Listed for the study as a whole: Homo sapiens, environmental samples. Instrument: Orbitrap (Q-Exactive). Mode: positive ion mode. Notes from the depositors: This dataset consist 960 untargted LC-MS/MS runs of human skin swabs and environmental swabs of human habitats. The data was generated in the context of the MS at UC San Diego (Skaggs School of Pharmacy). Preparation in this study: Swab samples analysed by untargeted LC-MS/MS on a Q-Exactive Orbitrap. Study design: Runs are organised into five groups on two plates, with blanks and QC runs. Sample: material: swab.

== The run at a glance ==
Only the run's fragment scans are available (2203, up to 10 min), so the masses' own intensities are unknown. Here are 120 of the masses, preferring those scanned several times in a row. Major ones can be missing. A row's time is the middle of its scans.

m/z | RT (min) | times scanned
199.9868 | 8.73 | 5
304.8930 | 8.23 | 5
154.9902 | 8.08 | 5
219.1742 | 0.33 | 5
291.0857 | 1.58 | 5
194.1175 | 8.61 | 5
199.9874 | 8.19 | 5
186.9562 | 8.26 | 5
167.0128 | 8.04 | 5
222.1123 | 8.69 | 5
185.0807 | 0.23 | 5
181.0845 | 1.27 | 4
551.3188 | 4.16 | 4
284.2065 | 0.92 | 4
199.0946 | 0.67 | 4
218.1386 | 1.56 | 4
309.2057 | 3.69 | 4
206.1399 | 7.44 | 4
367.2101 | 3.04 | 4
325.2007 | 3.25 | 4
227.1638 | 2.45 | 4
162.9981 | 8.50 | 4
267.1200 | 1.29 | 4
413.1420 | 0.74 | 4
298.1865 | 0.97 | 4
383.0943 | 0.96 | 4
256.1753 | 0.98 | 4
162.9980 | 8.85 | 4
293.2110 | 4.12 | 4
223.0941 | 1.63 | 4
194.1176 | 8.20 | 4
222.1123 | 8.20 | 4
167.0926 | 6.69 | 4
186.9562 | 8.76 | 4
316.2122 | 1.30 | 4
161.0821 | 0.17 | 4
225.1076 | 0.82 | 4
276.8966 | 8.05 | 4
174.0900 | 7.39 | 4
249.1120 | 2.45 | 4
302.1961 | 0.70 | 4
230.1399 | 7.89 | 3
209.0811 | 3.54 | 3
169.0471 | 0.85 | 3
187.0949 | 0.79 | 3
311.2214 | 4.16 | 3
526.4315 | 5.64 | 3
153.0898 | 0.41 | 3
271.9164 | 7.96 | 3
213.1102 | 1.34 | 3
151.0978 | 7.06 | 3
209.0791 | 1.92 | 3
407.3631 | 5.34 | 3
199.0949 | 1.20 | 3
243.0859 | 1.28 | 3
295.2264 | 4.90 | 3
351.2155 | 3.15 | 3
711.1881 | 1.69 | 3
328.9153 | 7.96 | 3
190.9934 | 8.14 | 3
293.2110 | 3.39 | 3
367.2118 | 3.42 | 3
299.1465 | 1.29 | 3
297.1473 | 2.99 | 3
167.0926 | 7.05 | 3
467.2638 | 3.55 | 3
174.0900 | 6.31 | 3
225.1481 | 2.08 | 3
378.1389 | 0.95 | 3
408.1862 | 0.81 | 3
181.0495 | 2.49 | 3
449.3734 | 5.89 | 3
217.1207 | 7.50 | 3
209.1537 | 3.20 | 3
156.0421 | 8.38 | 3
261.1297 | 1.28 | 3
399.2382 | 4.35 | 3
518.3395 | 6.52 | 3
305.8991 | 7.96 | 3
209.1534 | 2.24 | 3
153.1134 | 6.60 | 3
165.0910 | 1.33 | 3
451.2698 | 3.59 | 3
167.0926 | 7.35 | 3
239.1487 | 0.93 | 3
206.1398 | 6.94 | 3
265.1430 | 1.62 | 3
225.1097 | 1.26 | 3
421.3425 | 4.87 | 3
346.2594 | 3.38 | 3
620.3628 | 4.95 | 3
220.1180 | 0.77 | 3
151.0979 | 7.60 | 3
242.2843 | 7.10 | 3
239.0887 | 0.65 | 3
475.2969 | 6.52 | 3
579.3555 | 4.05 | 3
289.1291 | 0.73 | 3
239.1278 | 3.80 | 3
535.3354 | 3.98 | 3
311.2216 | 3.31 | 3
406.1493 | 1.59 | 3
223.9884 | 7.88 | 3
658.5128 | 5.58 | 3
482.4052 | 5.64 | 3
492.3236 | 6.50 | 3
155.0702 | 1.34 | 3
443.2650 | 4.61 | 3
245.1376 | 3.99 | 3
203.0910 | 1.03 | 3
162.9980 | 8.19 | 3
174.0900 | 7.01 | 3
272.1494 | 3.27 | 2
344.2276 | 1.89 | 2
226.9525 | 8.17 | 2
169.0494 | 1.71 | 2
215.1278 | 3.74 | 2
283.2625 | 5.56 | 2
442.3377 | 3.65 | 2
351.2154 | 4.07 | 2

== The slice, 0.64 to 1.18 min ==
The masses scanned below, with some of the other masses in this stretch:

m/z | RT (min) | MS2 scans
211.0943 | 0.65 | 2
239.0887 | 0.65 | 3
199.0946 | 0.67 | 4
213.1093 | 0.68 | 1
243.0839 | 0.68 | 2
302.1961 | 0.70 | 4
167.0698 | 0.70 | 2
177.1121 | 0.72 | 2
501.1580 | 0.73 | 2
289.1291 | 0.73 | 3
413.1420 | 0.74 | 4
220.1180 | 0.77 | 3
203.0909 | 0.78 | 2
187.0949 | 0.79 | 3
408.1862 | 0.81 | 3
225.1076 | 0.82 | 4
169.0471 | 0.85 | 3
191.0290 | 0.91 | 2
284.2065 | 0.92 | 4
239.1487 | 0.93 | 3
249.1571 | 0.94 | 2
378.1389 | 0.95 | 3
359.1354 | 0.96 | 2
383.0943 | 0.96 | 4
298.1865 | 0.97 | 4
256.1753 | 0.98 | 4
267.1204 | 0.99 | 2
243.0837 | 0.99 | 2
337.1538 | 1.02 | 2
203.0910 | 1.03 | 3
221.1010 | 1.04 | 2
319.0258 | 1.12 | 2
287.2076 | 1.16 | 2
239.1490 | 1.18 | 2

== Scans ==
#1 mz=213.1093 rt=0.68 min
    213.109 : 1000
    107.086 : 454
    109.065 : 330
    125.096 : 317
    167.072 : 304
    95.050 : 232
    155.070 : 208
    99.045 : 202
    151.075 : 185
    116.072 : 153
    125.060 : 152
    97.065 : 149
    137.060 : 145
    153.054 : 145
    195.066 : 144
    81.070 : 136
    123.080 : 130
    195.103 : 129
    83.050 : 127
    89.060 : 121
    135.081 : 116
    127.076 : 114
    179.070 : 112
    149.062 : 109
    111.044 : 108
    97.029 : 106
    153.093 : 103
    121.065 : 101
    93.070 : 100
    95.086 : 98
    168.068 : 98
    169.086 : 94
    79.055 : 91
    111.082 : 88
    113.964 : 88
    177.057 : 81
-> Best ion formula, uncertain: C9H18NaO4+. The call may need more than this one scan.
Fragment ions: 79.055 C6H7+ | 81.070 C6H9+ | 83.050 C5H7O+ | 89.060 C4H9O2+ | 93.070 C7H9+ | 95.050 C6H7O+ | 95.086 C7H11+ | 97.029 C5H5O2+ | 97.065 C6H9O+ | 99.045 C5H7O2+ | 107.086 C8H11+ | 109.065 C7H9O+ | 111.044 C6H7O2+ | 121.065 C8H9O+ | 123.080 C8H11O+ | 125.060 C7H9O2+ | 127.076 C7H11O2+ | 135.081 C9H11O+ | 213.109 C9H18NaO4+ precursor

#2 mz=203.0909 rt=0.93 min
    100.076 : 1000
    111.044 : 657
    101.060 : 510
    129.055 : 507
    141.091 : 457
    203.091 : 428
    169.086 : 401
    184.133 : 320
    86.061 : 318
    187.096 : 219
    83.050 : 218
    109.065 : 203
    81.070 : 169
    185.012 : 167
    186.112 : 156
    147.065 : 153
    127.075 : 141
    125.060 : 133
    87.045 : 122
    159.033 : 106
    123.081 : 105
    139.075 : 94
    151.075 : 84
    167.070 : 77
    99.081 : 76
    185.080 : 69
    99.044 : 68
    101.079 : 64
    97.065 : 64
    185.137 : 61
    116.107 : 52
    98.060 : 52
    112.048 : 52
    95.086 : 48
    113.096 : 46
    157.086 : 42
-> Ion formula C9H15O5+; adduct and structure open.
Fragment ions: 81.070 C6H9+ | 83.050 C5H7O+ | 87.045 C4H7O2+ | 95.086 C7H11+ | 97.065 C6H9O+ | 99.044 C5H7O2+ | 99.081 C6H11O+ | 101.060 C5H9O2+ | 109.065 C7H9O+ | 111.044 C6H7O2+ | 113.096 C7H13O+ | 123.081 C8H11O+ | 125.060 C7H9O2+ | 127.075 C7H11O2+ | 129.055 C6H9O3+ | 139.075 C8H11O2+ | 141.091 C8H13O2+ | 147.065 C6H11O4+ | 157.086 C8H13O3+ | 167.070 C9H11O3+ | 203.091 C9H15O5+ precursor

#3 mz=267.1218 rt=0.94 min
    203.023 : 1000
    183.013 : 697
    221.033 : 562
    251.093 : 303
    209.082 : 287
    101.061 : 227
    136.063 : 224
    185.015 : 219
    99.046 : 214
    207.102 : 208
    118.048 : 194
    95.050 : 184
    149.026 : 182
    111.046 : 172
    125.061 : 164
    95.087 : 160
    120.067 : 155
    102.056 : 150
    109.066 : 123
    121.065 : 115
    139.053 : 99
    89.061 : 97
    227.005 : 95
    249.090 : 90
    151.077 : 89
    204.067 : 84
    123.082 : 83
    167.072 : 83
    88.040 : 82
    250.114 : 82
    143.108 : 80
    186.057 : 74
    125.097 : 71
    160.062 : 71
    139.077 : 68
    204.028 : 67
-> Losses from the precursor: C2H4O2 to 207.102. Fragments with one fitting formula: 160.062 C7H6N5+, 121.065 C8H9O+.

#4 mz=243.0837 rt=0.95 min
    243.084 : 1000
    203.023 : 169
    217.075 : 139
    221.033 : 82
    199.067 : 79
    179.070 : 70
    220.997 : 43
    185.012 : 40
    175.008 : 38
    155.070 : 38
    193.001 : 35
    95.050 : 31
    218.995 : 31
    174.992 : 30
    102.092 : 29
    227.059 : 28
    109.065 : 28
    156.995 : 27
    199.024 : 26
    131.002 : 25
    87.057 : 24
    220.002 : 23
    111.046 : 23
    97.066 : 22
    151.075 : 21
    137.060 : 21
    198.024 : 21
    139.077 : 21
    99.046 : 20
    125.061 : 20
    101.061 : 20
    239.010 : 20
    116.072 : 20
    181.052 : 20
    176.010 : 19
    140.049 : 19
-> Ion formula C9H16NaO6+; adduct and structure open. This ion alone may not settle the call.

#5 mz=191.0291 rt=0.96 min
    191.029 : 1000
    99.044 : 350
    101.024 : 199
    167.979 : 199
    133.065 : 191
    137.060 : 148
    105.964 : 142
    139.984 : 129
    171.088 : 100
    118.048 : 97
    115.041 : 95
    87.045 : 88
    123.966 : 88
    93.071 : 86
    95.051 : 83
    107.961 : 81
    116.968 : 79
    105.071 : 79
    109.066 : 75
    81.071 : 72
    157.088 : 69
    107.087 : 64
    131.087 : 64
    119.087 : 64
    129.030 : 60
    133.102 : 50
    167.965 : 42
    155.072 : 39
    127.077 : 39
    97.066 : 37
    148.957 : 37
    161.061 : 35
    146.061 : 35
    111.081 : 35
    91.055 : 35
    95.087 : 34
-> No confident match or formula.

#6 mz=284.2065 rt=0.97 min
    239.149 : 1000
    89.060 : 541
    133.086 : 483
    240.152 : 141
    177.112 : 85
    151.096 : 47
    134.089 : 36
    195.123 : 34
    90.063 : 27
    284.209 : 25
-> [M+NH4]+ of C12H26O6; best candidate, uncertain: 3,6,9,12,15-Pentaoxaheptadecan-1-ol, CCOCCOCCOCCOCCOCCO. Likely class: Organooxygen compounds.
Chance of each structure for C12H26O6 [M+NH4]+: 3,6,9,12,15-Pentaoxaheptadecan-1-ol, CCOCCOCCOCCOCCOCCO, p=0.55 | none of these, p=0.45
Fragment ions: 89.060 C4H9O2+ | 151.096 C6H15O4+ | 239.149 C10H23O6+ | 284.209 C12H30NO6+ precursor

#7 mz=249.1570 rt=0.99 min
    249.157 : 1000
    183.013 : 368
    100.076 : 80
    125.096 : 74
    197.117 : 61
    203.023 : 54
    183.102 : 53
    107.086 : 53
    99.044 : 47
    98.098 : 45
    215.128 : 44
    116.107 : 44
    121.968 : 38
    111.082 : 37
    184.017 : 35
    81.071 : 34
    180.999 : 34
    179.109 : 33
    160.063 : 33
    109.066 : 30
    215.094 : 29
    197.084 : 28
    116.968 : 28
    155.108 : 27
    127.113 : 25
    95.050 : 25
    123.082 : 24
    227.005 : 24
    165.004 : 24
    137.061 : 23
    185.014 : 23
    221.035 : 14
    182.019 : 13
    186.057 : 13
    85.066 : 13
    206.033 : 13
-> Ion formula C12H22N2NaO2+; adduct and structure open. This scan alone may not settle the call.

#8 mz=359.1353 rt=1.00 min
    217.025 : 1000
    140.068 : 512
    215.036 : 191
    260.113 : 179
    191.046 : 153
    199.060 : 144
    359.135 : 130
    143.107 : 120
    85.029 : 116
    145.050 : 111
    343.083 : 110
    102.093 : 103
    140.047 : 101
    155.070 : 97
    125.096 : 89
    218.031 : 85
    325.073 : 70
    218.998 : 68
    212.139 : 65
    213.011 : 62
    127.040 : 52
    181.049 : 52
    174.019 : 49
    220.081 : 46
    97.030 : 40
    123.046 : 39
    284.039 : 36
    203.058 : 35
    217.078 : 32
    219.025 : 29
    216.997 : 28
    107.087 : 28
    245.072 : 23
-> Fragments with one fitting formula: 155.070 C8H11O3+, 143.107 C8H15O2+, 85.029 C4H5O2+.

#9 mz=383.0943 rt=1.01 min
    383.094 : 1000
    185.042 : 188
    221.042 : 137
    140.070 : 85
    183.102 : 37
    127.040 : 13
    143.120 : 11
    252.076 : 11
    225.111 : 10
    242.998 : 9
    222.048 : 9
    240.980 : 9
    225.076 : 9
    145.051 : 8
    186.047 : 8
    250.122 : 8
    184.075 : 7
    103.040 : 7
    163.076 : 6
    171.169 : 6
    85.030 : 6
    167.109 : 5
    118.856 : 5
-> Likely formula C15H20O10 ([M+Na]+, ion C15H20NaO10+).
Chance of each structure for C15H20O10 [M+Na]+: Benzoic acid + 1O, 2MeO, O-Hex, COc1cc(C(=O)OC2OC(CO)C(O)C(O)C2O)cc(OC)c1O, p=0.11 | Glucosyringic acid, COc1cc(C(=O)O)cc(OC)c1OC1OC(CO)C(O)C(O)C1O, p=0.10 | COc1cc(C(=O)OC2OC(CO)C(O)C(O)C2O)cc(O)c1OC, p=0.06 | none of these, p=0.73
Fragment ions: 127.040 C6H7O3+ | 183.102 C10H15O3+ | 185.042 C6H10NaO5+ | 221.042 C9H10NaO5+ | 225.076 C11H13O5+ | 383.094 C15H20NaO10+ precursor

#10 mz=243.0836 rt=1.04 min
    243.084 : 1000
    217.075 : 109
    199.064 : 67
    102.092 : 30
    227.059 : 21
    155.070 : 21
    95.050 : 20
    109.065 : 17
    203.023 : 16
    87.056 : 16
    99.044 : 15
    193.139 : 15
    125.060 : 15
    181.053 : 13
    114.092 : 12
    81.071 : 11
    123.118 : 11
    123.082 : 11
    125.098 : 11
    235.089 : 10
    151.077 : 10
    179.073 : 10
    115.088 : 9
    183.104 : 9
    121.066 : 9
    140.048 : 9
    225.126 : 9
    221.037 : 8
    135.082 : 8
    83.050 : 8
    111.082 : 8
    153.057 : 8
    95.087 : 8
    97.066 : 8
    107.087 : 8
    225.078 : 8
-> Ion formula C9H16NaO6+; adduct and structure open. This ion alone may not settle the call.

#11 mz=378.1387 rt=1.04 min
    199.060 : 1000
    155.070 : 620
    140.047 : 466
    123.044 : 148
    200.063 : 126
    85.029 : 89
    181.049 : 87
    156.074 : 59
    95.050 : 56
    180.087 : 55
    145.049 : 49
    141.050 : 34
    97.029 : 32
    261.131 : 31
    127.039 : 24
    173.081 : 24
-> Comes out with scan 9, and the two masses fit one molecule, C15H20O10, as [M+Na]+ there and [M+NH4]+ here. Glucosyringic acid, COc1cc(C(=O)O)cc(OC)c1OC1OC(CO)C(O)C(O)C1O or a close isomer (C15H20O10, [M+NH4]+). Likely class: Tannins.
Chance of each structure for C15H20O10 [M+NH4]+: Glucosyringic acid, COc1cc(C(=O)O)cc(OC)c1OC1OC(CO)C(O)C(O)C1O, p=0.40 | Benzoic acid + 1O, 2MeO, O-Hex, COc1cc(C(=O)OC2OC(CO)C(O)C(O)C2O)cc(OC)c1O, p=0.12 | none of these, p=0.48
Fragment ions: 85.029 C4H5O2+ | 95.050 C6H7O+ | 123.044 C7H7O2+ | 140.047 C7H8O3+• | 145.049 C6H9O4+ | 155.070 C8H11O3+ | 180.087 C6H14NO5+ | 181.049 C9H9O4+ | 199.060 C9H11O5+

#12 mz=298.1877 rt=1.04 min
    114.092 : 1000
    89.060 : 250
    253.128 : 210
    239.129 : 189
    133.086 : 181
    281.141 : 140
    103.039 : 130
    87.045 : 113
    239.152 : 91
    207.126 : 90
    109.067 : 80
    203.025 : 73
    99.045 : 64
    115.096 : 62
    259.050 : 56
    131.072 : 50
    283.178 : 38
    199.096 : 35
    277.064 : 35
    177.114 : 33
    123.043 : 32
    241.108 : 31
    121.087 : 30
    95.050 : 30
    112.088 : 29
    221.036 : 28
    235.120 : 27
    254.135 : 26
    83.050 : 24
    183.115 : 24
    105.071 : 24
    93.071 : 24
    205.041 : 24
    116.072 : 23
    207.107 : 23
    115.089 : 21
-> Fragments with one fitting formula: 114.092 C6H12NO+, 89.060 C4H9O2+. Possible markers: 89.060 (polyethylene glycol unit).

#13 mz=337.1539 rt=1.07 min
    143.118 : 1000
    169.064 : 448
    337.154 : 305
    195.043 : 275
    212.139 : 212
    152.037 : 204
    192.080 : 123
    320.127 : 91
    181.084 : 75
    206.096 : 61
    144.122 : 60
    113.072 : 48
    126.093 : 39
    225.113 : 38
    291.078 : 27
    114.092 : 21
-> Formula candidates: C12H25N4O5S+, score 0.54. If right, neutral C12H24N4O5S, [M+H]+. Under C12H25N4O5S+: assigned product ions: 320.127 C12H22N3O5S+, 212.139 C10H18N3O2+, 206.096 C7H16N3O2S+, 195.043 C5H11N2O4S+, 192.080 C6H14N3O2S+, 152.037 C4H10NO3S+, 143.118 C7H15N2O+.

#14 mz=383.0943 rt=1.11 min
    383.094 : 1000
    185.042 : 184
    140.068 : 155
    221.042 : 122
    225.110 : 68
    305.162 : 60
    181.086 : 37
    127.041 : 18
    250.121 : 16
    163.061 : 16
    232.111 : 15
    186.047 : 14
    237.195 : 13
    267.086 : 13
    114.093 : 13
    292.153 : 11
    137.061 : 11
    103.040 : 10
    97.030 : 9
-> Elutes with scan 11, and together they fit one molecule, C15H20O10, as [M+NH4]+ there and [M+Na]+ here. Going by this scan only: Tentatively COc1cc(C(=O)OC2OC(CO)C(O)C(O)C2O)cc(O)c1OC or a related isomer (C15H20O10, [M+Na]+).
Fragment ions: 163.061 C6H11O5+ | 181.086 C10H13O3+ | 185.042 C6H10NaO5+ | 221.042 C9H10NaO5+ | 267.086 C13H15O6+ | 383.094 C15H20NaO10+ precursor

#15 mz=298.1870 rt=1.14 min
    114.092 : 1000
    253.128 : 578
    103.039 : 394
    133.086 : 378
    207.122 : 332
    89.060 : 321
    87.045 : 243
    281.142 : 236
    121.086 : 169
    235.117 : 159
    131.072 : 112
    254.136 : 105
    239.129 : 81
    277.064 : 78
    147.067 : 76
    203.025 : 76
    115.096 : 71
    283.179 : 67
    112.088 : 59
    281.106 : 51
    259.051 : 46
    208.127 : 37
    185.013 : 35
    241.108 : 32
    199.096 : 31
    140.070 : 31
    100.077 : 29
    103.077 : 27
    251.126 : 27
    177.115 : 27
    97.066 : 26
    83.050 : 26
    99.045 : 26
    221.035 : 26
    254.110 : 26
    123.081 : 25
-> Best ion formula, uncertain: C12H28NO7+. This scan alone may not settle the call.
Fragment ions: 87.045 C4H7O2+ | 89.060 C4H9O2+ | 103.039 C4H7O3+ | 121.086 C5H13O3+ | 207.122 C9H19O5+ | 235.117 C10H19O6+ | 253.128 C10H21O7+

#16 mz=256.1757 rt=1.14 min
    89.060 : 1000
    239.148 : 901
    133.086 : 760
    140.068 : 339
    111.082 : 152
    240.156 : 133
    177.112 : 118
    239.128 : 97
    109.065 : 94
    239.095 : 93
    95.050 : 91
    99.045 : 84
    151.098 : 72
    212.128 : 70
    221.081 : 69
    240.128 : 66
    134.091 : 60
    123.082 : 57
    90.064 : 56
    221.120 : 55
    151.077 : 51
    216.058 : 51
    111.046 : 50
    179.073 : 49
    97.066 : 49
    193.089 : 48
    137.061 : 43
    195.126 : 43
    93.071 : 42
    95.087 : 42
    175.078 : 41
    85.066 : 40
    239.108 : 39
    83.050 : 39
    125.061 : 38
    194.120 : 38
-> Likely pentaethylene glycol, OCCOCCOCCOCCOCCO (C10H22O6, [M+NH4]+). Likely class: Organooxygen compounds.
Chance of each structure for C10H22O6 [M+NH4]+: pentaethylene glycol, OCCOCCOCCOCCOCCO, p=0.79 | none of these, p=0.21
Fragment ions: 89.060 C4H9O2+ from *CCOCCO | 95.050 C6H7O+ | 99.045 C5H7O2+ | 109.065 C7H9O+ | 177.112 C8H17O4+ from *CCOCCOCCOCCO | 239.148 C10H23O6+

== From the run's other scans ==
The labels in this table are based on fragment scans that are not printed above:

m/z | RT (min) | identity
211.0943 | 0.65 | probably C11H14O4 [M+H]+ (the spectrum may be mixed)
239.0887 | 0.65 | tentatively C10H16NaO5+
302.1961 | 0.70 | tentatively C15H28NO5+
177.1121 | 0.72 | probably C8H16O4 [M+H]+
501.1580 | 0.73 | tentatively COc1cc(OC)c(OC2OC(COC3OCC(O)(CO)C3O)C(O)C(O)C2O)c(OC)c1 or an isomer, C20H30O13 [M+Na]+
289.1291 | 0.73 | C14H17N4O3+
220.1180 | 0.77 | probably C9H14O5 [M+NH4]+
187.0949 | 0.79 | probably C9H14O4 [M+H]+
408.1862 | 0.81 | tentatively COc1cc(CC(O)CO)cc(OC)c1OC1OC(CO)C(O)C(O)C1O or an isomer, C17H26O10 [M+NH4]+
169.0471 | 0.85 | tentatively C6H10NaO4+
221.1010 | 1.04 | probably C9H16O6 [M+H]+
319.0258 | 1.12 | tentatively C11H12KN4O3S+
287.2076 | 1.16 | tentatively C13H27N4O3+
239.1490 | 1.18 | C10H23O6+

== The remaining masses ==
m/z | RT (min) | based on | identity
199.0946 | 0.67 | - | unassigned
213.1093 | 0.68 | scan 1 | tentatively C9H18NaO4+
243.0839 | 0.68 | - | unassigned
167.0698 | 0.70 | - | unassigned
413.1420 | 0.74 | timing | probably [M+Na]+ of the molecule that gives 408.1862 (tentatively COc1cc(CC(O)CO)cc(OC)c1OC1OC(CO)C(O)C(O)C1O or an isomer)
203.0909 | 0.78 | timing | probably [M+H]+ of the molecule that gives 220.1180 (C9H14O5)
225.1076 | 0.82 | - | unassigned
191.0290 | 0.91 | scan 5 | unassigned
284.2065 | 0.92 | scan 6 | tentatively 3,6,9,12,15-Pentaoxaheptadecan-1-ol, C12H26O6 [M+NH4]+, usually a lab contaminant
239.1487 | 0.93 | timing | probably [M+H]+ of the molecule that gives 256.1753 (likely pentaethylene glycol), usually a lab contaminant
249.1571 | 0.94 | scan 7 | probably C12H22N2NaO2+
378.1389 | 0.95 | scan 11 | Glucosyringic acid or an isomer, C15H20O10 [M+NH4]+
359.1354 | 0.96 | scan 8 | unassigned
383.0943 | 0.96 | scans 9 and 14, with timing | tentatively COc1cc(C(=O)OC2OC(CO)C(O)C(O)C2O)cc(O)c1OC or an isomer, C15H20O10 [M+Na]+, though it may just be [M+Na]+ of the molecule that gives 378.1389 (Glucosyringic acid or an isomer)
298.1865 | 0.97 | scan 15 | tentatively C12H28NO7+
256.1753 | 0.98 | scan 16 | likely pentaethylene glycol, C10H22O6 [M+NH4]+, usually a lab contaminant
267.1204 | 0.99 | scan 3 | unassigned
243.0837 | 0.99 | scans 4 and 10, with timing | probably [M+Na]+ of the molecule that gives 221.1010 (C9H16O6)
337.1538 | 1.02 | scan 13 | unassigned
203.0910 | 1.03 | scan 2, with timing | probably [M+H-H2O]+ of the molecule that gives 221.1010 (C9H16O6)

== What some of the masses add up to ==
- At 0.77 min, 2 masses probably come from one molecule, C9H14O5: 220.1180 [M+NH4]+ and 203.0909 [M+H]+.
- At 0.81 min, 2 masses probably come from one molecule, tentatively COc1cc(CC(O)CO)cc(OC)c1OC1OC(CO)C(O)C(O)C1O or an isomer (C17H26O10): 408.1862 [M+NH4]+ and 413.1420 [M+Na]+.
- At 0.98 min, 2 masses probably come from one molecule, likely pentaethylene glycol (C10H22O6), usually a lab contaminant: 256.1753 [M+NH4]+ and 239.1487 [M+H]+.
- At 1.04 min, 3 masses probably come from one molecule, C9H16O6: 221.1010 [M+H]+, 243.0837 [M+Na]+ and 203.0910 [M+H-H2O]+.